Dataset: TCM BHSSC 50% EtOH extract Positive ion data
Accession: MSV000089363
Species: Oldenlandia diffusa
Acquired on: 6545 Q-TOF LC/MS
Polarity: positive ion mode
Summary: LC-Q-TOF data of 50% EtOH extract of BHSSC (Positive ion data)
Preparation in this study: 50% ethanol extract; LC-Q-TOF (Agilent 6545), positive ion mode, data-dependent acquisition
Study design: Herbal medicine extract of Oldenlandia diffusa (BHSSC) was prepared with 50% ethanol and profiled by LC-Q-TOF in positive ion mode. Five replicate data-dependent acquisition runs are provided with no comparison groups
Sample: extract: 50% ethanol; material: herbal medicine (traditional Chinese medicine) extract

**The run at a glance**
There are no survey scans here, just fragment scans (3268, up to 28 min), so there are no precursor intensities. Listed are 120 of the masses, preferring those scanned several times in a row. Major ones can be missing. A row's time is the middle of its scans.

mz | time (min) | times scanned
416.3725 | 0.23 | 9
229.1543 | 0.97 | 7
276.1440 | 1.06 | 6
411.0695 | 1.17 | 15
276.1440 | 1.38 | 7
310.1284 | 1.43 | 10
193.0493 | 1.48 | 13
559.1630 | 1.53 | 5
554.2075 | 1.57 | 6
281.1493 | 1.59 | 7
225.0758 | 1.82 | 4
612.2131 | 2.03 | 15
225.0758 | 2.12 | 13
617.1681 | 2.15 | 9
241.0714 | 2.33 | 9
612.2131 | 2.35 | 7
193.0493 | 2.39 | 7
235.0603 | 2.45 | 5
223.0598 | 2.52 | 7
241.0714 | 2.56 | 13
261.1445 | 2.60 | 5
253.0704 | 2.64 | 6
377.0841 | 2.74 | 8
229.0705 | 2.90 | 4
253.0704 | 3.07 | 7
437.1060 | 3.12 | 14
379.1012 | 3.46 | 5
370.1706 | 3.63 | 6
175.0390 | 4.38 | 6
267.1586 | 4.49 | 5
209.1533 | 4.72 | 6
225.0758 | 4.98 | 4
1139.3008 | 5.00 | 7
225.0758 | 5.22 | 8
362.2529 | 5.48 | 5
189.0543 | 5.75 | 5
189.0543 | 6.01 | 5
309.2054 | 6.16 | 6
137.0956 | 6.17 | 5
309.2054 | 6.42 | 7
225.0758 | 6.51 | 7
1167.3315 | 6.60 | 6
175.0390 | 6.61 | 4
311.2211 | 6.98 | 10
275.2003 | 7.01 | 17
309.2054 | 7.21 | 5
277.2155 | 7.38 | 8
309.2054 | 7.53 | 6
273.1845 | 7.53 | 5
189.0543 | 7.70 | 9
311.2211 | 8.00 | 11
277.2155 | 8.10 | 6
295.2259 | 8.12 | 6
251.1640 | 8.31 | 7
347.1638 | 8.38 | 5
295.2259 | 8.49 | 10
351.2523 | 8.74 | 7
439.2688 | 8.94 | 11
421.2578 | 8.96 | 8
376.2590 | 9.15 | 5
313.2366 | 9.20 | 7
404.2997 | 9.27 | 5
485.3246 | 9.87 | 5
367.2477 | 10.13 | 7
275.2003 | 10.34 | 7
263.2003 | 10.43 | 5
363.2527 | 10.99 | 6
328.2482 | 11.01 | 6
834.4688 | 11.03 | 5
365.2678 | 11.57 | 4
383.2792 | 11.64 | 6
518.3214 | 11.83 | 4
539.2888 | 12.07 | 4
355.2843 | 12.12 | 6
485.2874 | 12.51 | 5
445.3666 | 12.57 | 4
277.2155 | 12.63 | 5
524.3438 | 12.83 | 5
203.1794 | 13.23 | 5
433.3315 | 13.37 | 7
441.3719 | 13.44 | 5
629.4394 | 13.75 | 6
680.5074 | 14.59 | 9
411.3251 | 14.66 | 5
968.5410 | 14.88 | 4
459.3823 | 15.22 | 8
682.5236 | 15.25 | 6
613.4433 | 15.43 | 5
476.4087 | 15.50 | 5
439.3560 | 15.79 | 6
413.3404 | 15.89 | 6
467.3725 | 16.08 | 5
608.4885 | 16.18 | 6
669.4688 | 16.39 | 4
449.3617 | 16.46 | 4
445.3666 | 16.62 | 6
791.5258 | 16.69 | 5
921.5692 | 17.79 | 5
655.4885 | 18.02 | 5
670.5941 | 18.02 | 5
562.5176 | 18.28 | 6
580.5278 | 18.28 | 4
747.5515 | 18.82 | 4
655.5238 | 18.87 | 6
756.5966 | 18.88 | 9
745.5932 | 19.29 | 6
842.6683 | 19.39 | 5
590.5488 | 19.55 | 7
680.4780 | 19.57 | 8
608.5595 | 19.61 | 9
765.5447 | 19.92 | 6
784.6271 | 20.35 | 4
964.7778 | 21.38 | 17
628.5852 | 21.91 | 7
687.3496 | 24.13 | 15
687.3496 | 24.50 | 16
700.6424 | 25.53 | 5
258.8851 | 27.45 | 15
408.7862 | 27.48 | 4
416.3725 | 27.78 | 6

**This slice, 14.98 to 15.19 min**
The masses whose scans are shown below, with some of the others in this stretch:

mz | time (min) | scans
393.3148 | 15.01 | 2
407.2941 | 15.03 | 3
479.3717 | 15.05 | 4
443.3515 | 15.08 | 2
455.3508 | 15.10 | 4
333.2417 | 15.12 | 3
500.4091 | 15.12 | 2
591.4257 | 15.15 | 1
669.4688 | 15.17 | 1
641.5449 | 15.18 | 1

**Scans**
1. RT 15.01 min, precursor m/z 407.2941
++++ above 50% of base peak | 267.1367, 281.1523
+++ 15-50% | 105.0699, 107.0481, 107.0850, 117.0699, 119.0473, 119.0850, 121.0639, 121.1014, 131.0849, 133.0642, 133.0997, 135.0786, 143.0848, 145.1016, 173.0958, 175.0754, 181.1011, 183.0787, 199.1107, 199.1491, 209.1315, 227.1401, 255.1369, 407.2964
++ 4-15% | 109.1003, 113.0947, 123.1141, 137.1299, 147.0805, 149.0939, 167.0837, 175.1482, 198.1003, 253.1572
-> By mass alone: 143.0848 C11H11+, 131.0849 C10H11+, 121.0639 C8H9O+, 119.0850 C9H11+, 109.1003 C8H13+, 107.0850 C8H11+, 105.0699 C8H9+.

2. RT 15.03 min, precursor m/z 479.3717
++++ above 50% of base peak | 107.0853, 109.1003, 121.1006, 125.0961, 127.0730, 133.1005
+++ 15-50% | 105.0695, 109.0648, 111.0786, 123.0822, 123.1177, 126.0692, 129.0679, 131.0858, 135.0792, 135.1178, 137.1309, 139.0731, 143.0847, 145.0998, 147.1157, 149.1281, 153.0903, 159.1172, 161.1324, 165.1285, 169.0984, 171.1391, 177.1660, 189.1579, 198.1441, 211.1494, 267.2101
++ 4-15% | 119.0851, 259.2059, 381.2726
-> Ion formula C29H51O5+; adduct and structure open. Confidence 0.95.
Fragment ions: m/z 161.1324 C12H17+ | m/z 153.0903 C9H13O2+ | m/z 147.1157 C11H15+ | m/z 145.0998 C11H13+ | m/z 143.0847 C11H11+ | m/z 137.1309 C10H17+ | m/z 135.0792 C9H11O+ | m/z 131.0858 C10H11+ | m/z 125.0961 C8H13O+ | m/z 119.0851 C9H11+ | m/z 109.1003 C8H13+ | m/z 109.0648 C7H9O+ | m/z 107.0853 C8H11+ | m/z 105.0695 C8H9+

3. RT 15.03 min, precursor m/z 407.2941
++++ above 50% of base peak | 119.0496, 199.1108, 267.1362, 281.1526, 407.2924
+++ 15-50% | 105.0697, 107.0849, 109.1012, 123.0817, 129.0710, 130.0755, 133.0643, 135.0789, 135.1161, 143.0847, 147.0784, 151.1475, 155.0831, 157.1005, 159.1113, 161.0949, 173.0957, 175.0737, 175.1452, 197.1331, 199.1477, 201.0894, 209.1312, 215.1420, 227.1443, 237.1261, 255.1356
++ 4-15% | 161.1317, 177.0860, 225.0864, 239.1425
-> Formula candidates: C28H39O2+, score 0.44. By mass alone: 161.1317 C12H17+, 157.1005 C12H13+, 151.1475 C11H19+, 143.0847 C11H11+, 135.1161 C10H15+, 109.1012 C8H13+, 107.0849 C8H11+, 105.0697 C8H9+.

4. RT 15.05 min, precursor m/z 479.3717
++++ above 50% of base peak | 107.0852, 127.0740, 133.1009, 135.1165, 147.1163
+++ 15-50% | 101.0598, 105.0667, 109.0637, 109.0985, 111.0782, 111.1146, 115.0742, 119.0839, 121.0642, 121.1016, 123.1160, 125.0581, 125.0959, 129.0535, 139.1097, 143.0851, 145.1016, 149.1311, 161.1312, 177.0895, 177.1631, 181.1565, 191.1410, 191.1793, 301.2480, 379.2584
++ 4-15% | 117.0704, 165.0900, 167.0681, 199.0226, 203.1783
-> Ion formula C29H51O5+; adduct and structure open. A better scan would help confirm this. Confidence 0.91.
Fragment ions: m/z 203.1783 C15H23+ | m/z 191.1793 C14H23+ | m/z 177.1631 C13H21+ | m/z 177.0895 C11H13O2+ | m/z 165.0900 C10H13O2+ | m/z 161.1312 C12H17+ | m/z 149.1311 C11H17+ | m/z 147.1163 C11H15+ | m/z 143.0851 C11H11+ | m/z 135.1165 C10H15+ | m/z 129.0535 C6H9O3+ | m/z 127.0740 C7H11O2+ | m/z 125.0959 C8H13O+ | m/z 125.0581 C7H9O2+ | m/z 123.1160 C9H15+ | m/z 121.0642 C8H9O+ | m/z 115.0742 C6H11O2+ | m/z 109.0637 C7H9O+ | m/z 107.0852 C8H11+ | m/z 101.0598 C5H9O2+

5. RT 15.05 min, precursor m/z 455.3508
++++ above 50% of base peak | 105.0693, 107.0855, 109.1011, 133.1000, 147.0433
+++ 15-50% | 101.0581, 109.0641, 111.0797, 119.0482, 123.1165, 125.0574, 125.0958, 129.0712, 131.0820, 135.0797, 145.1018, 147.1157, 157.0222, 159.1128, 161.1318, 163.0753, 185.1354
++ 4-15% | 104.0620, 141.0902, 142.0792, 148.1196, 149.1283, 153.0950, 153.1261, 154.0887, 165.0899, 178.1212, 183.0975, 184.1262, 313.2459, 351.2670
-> Ion formula C30H47O3+; adduct and structure open. Confidence 0.94.
Fragment ions: m/z 351.2670 C25H35O+ | m/z 165.0899 C10H13O2+ | m/z 163.0753 C10H11O2+ | m/z 161.1318 C12H17+ | m/z 153.1261 C10H17O+ | m/z 147.1157 C11H15+ | m/z 147.0433 C9H7O2+ | m/z 141.0902 C8H13O2+ | m/z 135.0797 C9H11O+ | m/z 125.0958 C8H13O+ | m/z 123.1165 C9H15+ | m/z 119.0482 C8H7O+ | m/z 111.0797 C7H11O+ | m/z 109.1011 C8H13+ | m/z 109.0641 C7H9O+ | m/z 107.0855 C8H11+ | m/z 105.0693 C8H9+

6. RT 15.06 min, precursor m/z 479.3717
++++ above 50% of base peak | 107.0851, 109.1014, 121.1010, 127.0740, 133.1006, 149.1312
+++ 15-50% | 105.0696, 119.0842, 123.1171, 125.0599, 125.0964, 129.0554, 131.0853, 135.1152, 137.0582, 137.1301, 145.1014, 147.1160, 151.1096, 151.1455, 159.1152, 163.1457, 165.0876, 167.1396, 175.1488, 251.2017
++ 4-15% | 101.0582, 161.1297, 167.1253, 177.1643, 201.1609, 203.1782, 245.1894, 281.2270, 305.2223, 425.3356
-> Ion formula probably C29H51O5+. Confidence 0.84.
Fragment ions: m/z 245.1894 C17H25O+ | m/z 203.1782 C15H23+ | m/z 159.1152 C12H15+ | m/z 149.1312 C11H17+ | m/z 147.1160 C11H15+ | m/z 145.1014 C11H13+ | m/z 137.0582 C8H9O2+ | m/z 135.1152 C10H15+ | m/z 131.0853 C10H11+ | m/z 127.0740 C7H11O2+ | m/z 125.0964 C8H13O+ | m/z 125.0599 C7H9O2+ | m/z 123.1171 C9H15+ | m/z 119.0842 C9H11+ | m/z 109.1014 C8H13+ | m/z 107.0851 C8H11+ | m/z 105.0696 C8H9+

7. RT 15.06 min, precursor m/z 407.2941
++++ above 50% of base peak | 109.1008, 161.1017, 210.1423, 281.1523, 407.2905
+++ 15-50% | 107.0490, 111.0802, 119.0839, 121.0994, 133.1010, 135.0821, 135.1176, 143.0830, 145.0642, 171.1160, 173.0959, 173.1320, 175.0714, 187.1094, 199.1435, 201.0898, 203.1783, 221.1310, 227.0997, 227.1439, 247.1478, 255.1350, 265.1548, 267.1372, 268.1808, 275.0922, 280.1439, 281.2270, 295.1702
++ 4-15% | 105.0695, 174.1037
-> By mass alone: 173.1320 C13H17+, 171.1160 C13H15+, 111.0802 C7H11O+, 109.1008 C8H13+, 107.0490 C7H7O+, 105.0695 C8H9+.

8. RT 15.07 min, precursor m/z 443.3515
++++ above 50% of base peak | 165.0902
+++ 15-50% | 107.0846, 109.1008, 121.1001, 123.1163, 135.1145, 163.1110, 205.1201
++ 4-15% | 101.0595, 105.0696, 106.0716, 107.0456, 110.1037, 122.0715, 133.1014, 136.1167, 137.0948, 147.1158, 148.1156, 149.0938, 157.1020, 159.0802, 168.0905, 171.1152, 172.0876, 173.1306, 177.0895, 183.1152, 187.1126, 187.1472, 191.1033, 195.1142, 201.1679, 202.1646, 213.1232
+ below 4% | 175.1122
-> Likely formula C29H46O3 ([M+H]+, ion C29H47O3+). Confidence 0.70. Class: Prenol lipids.
Fragment ions: m/z 187.1472 C14H19+ | m/z 183.1152 C14H15+ | m/z 177.0895 C11H13O2+ | m/z 171.1152 C13H15+ | m/z 165.0902 C10H13O2+ | m/z 163.1110 C11H15O+ | m/z 159.0802 C11H11O+ | m/z 147.1158 C11H15+ | m/z 137.0948 C9H13O+ | m/z 123.1163 C9H15+ | m/z 109.1008 C8H13+ | m/z 107.0846 C8H11+ | m/z 105.0696 C8H9+ | m/z 101.0595 C5H9O2+

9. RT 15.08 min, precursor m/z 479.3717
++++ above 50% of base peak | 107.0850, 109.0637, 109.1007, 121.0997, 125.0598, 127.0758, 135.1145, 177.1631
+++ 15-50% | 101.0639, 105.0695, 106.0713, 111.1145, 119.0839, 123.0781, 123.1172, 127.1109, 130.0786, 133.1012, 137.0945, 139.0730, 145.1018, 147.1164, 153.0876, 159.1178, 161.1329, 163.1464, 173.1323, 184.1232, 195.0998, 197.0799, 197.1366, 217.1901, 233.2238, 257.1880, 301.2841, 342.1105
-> Ion formula C29H51O5+; adduct and structure open. Confidence 0.93.
Fragment ions: m/z 257.1880 C18H25O+ | m/z 197.0799 C10H13O4+ | m/z 195.0998 C11H15O3+ | m/z 184.1232 C14H16+• | m/z 177.1631 C13H21+ | m/z 173.1323 C13H17+ | m/z 163.1464 C12H19+ | m/z 147.1164 C11H15+ | m/z 137.0945 C9H13O+ | m/z 127.1109 C8H15O+ | m/z 125.0598 C7H9O2+ | m/z 123.1172 C9H15+ | m/z 109.1007 C8H13+ | m/z 109.0637 C7H9O+ | m/z 107.0850 C8H11+ | m/z 105.0695 C8H9+

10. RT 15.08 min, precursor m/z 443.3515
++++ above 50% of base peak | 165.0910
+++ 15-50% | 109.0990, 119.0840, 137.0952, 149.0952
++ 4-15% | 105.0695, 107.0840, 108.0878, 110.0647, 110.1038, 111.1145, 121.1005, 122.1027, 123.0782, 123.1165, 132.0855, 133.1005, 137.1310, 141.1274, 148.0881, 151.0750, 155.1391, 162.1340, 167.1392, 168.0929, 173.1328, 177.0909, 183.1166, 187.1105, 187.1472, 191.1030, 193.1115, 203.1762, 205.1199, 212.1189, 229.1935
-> Likely formula C29H46O3 ([M+H]+, ion C29H47O3+). Confidence 0.70. Class: Prenol lipids.
Fragment ions: m/z 229.1935 C17H25+ | m/z 187.1472 C14H19+ | m/z 187.1105 C13H15O+ | m/z 183.1166 C14H15+ | m/z 177.0909 C11H13O2+ | m/z 165.0910 C10H13O2+ | m/z 151.0750 C9H11O2+ | m/z 149.0952 C10H13O+ | m/z 141.1274 C9H17O+ | m/z 137.1310 C10H17+ | m/z 137.0952 C9H13O+ | m/z 123.1165 C9H15+ | m/z 119.0840 C9H11+ | m/z 107.0840 C8H11+ | m/z 105.0695 C8H9+

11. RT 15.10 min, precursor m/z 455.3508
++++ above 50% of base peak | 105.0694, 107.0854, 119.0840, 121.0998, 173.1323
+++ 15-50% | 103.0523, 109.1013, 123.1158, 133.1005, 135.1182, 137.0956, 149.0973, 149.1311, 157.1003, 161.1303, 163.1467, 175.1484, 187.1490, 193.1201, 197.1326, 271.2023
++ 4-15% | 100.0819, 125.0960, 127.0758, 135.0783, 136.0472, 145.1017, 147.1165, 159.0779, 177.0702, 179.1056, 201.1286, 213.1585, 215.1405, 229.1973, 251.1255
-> Ion formula C30H47O3+; adduct and structure open. Confidence 1.00. Class: Prenol lipids.
Candidates for C30H46O3 [M+H]+, with the chance of each: 3-Hydroxy-11-ursen-28,13-olide, CC1CCC23CCC4(C)C5(C)CCC6C(C)(C)C(O)CCC6(C)C5C=CC4(OC2=O)C3C1C: 15% | not listed: 85%
Fragment ions: m/z 179.1056 C11H15O2+ | m/z 173.1323 C13H17+ | m/z 163.1467 C12H19+ | m/z 157.1003 C12H13+ | m/z 149.1311 C11H17+ | m/z 147.1165 C11H15+ | m/z 137.0956 C9H13O+ | m/z 125.0960 C8H13O+ | m/z 123.1158 C9H15+ | m/z 119.0840 C9H11+ | m/z 109.1013 C8H13+ | m/z 107.0854 C8H11+ | m/z 105.0694 C8H9+

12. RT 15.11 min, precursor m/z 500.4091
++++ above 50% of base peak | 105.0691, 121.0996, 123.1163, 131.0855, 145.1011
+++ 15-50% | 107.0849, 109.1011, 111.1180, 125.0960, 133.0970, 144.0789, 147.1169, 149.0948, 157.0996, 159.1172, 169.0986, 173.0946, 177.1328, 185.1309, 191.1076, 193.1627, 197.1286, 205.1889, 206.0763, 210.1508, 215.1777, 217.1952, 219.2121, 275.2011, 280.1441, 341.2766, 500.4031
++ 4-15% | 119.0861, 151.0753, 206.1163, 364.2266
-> Ion formula C32H54NO3+; adduct and structure open. Confidence 0.95.
Fragment ions: m/z 500.4031 precursor | m/z 215.1777 C16H23+ | m/z 206.1163 C12H16NO2+ | m/z 185.1309 C14H17+ | m/z 173.0946 C12H13O+ | m/z 157.0996 C12H13+ | m/z 151.0753 C9H11O2+ | m/z 149.0948 C10H13O+ | m/z 147.1169 C11H15+ | m/z 145.1011 C11H13+ | m/z 131.0855 C10H11+ | m/z 125.0960 C8H13O+ | m/z 123.1163 C9H15+ | m/z 109.1011 C8H13+ | m/z 107.0849 C8H11+ | m/z 105.0691 C8H9+

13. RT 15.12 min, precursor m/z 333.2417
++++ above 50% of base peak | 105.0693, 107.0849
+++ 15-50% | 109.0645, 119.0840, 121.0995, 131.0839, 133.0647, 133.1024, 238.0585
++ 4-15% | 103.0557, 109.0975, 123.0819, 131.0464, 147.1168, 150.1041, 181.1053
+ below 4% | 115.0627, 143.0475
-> Ion formula C21H33O3+; adduct and structure open. Confidence 1.00.
Candidates for C21H32O3 [M+H]+, with the chance of each: oxymetholone, CC12CC(=CO)C(=O)CC1CCC1C2CCC2(C)C1CCC2(C)O: 37% | not listed: 63%
Fragment ions: m/z 147.1168 C11H15+ | m/z 133.0647 C9H9O+ | m/z 131.0839 C10H11+ | m/z 119.0840 C9H11+ | m/z 109.0645 C7H9O+ | m/z 107.0849 C8H11+ | m/z 105.0693 C8H9+

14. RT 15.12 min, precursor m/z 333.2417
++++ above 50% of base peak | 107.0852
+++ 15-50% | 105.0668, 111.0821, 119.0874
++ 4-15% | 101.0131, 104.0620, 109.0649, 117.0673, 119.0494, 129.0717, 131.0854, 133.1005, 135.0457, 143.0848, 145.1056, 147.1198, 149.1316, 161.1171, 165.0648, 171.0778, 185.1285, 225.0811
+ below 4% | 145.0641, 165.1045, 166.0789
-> Likely formula C21H32O3 ([M+H]+, ion C21H33O3+). Confidence 0.75.
Fragment ions: m/z 161.1171 C8H17O3+ | m/z 149.1316 C11H17+ | m/z 143.0848 C11H11+ | m/z 131.0854 C10H11+ | m/z 119.0494 C8H7O+ | m/z 109.0649 C7H9O+ | m/z 107.0852 C8H11+

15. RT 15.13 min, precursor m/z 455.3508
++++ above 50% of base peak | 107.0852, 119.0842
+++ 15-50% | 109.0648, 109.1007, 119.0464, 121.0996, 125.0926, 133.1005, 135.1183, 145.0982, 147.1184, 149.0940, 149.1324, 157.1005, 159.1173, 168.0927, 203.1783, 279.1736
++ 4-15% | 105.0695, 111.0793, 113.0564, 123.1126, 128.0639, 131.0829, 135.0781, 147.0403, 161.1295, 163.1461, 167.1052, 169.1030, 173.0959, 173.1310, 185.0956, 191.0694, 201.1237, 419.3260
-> Ion formula C30H47O3+; adduct and structure open. Confidence 1.00.
Fragment ions: m/z 203.1783 C15H23+ | m/z 191.0694 C11H11O3+ | m/z 185.0956 C13H13O+ | m/z 173.1310 C13H17+ | m/z 173.0959 C12H13O+ | m/z 168.0927 C13H12+• | m/z 167.1052 C10H15O2+ | m/z 157.1005 C12H13+ | m/z 149.1324 C11H17+ | m/z 119.0842 C9H11+ | m/z 111.0793 C7H11O+ | m/z 109.1007 C8H13+ | m/z 109.0648 C7H9O+ | m/z 107.0852 C8H11+ | m/z 105.0695 C8H9+

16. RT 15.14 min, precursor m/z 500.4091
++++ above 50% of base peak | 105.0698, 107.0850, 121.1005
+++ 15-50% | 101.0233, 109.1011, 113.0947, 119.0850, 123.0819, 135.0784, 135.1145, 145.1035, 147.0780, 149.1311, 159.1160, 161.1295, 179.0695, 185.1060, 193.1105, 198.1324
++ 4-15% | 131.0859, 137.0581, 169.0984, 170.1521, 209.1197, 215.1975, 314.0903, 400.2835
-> Ion formula probably C32H54NO3+. Confidence 0.79.
Fragment ions: m/z 400.2835 C25H38NO3+ | m/z 209.1197 C15H15N+• | m/z 179.0695 C10H11O3+ | m/z 159.1160 C12H15+ | m/z 149.1311 C11H17+ | m/z 137.0581 C8H9O2+ | m/z 119.0850 C9H11+ | m/z 113.0947 C7H13O+ | m/z 109.1011 C8H13+ | m/z 107.0850 C8H11+ | m/z 105.0698 C8H9+ | m/z 101.0233 C4H5O3+

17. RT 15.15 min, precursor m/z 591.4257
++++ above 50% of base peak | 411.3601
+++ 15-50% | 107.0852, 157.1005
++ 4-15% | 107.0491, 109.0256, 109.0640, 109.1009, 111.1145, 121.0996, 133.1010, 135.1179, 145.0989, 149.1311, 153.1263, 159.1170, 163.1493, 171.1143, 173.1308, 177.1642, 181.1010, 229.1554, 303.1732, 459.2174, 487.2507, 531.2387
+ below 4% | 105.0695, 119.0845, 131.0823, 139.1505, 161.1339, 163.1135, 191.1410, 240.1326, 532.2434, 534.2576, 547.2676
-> Ion formula probably C35H59O7+. Confidence 0.57.
Fragment ions: m/z 411.3601 C29H47O+ | m/z 303.1732 C22H23O+ | m/z 181.1010 C14H13+ | m/z 173.1308 C13H17+ | m/z 159.1170 C12H15+ | m/z 157.1005 C12H13+ | m/z 153.1263 C10H17O+ | m/z 149.1311 C11H17+ | m/z 109.1009 C8H13+ | m/z 109.0640 C7H9O+ | m/z 107.0852 C8H11+ | m/z 107.0491 C7H7O+

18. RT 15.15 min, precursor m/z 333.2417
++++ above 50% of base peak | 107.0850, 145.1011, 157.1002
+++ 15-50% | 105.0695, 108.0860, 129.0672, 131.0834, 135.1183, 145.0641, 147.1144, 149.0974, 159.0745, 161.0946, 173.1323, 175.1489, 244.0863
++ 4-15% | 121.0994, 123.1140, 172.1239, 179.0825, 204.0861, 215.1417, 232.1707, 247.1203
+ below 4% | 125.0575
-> Likely formula C21H32O3 ([M+H]+, ion C21H33O3+). Confidence 0.89.
Candidates for C21H32O3 [M+H]+, with the chance of each: Alfaxalone, CC(=O)C1CCC2C3CCC4CC(O)CCC4(C)C3C(=O)CC12C: 24% | 17alpha-hydroxypregnenolone, CC(=O)C1(O)CCC2C3CC=C4CC(O)CCC4(C)C3CCC21C: 15% | CC(=O)OC1CCC2C3CCC4=CC(O)CCC4(C)C3CCC12C: 9% | 21-Hydroxypregnenolone, CC12CCC(O)CC1=CCC1C2CCC2(C)C(C(=O)CO)CCC12: 9% | CC12CCC(O)CC1=CCC1C2CCC2(C)C1CCC21OCCO1: 4% | not listed: 39%
Fragment ions: m/z 215.1417 C15H19O+ | m/z 173.1323 C13H17+ | m/z 172.1239 C13H16+• | m/z 161.0946 C11H13O+ | m/z 157.1002 C12H13+ | m/z 145.1011 C11H13+ | m/z 145.0641 C10H9O+ | m/z 107.0850 C8H11+ | m/z 105.0695 C8H9+

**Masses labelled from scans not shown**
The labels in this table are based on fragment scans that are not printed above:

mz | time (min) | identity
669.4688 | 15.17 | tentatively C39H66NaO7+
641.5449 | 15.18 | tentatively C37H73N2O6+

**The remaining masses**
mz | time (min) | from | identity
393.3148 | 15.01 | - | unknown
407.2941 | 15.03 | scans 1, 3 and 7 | unknown
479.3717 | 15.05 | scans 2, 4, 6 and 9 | C29H51O5+
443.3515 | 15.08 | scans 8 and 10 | probably C29H46O3 [M+H]+
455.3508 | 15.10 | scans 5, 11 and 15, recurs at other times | C30H47O3+ (perhaps background, or a peak's tail)
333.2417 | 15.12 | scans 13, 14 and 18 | probably C21H32O3 [M+H]+
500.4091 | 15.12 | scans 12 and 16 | C32H54NO3+
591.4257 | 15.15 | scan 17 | tentatively C35H59O7+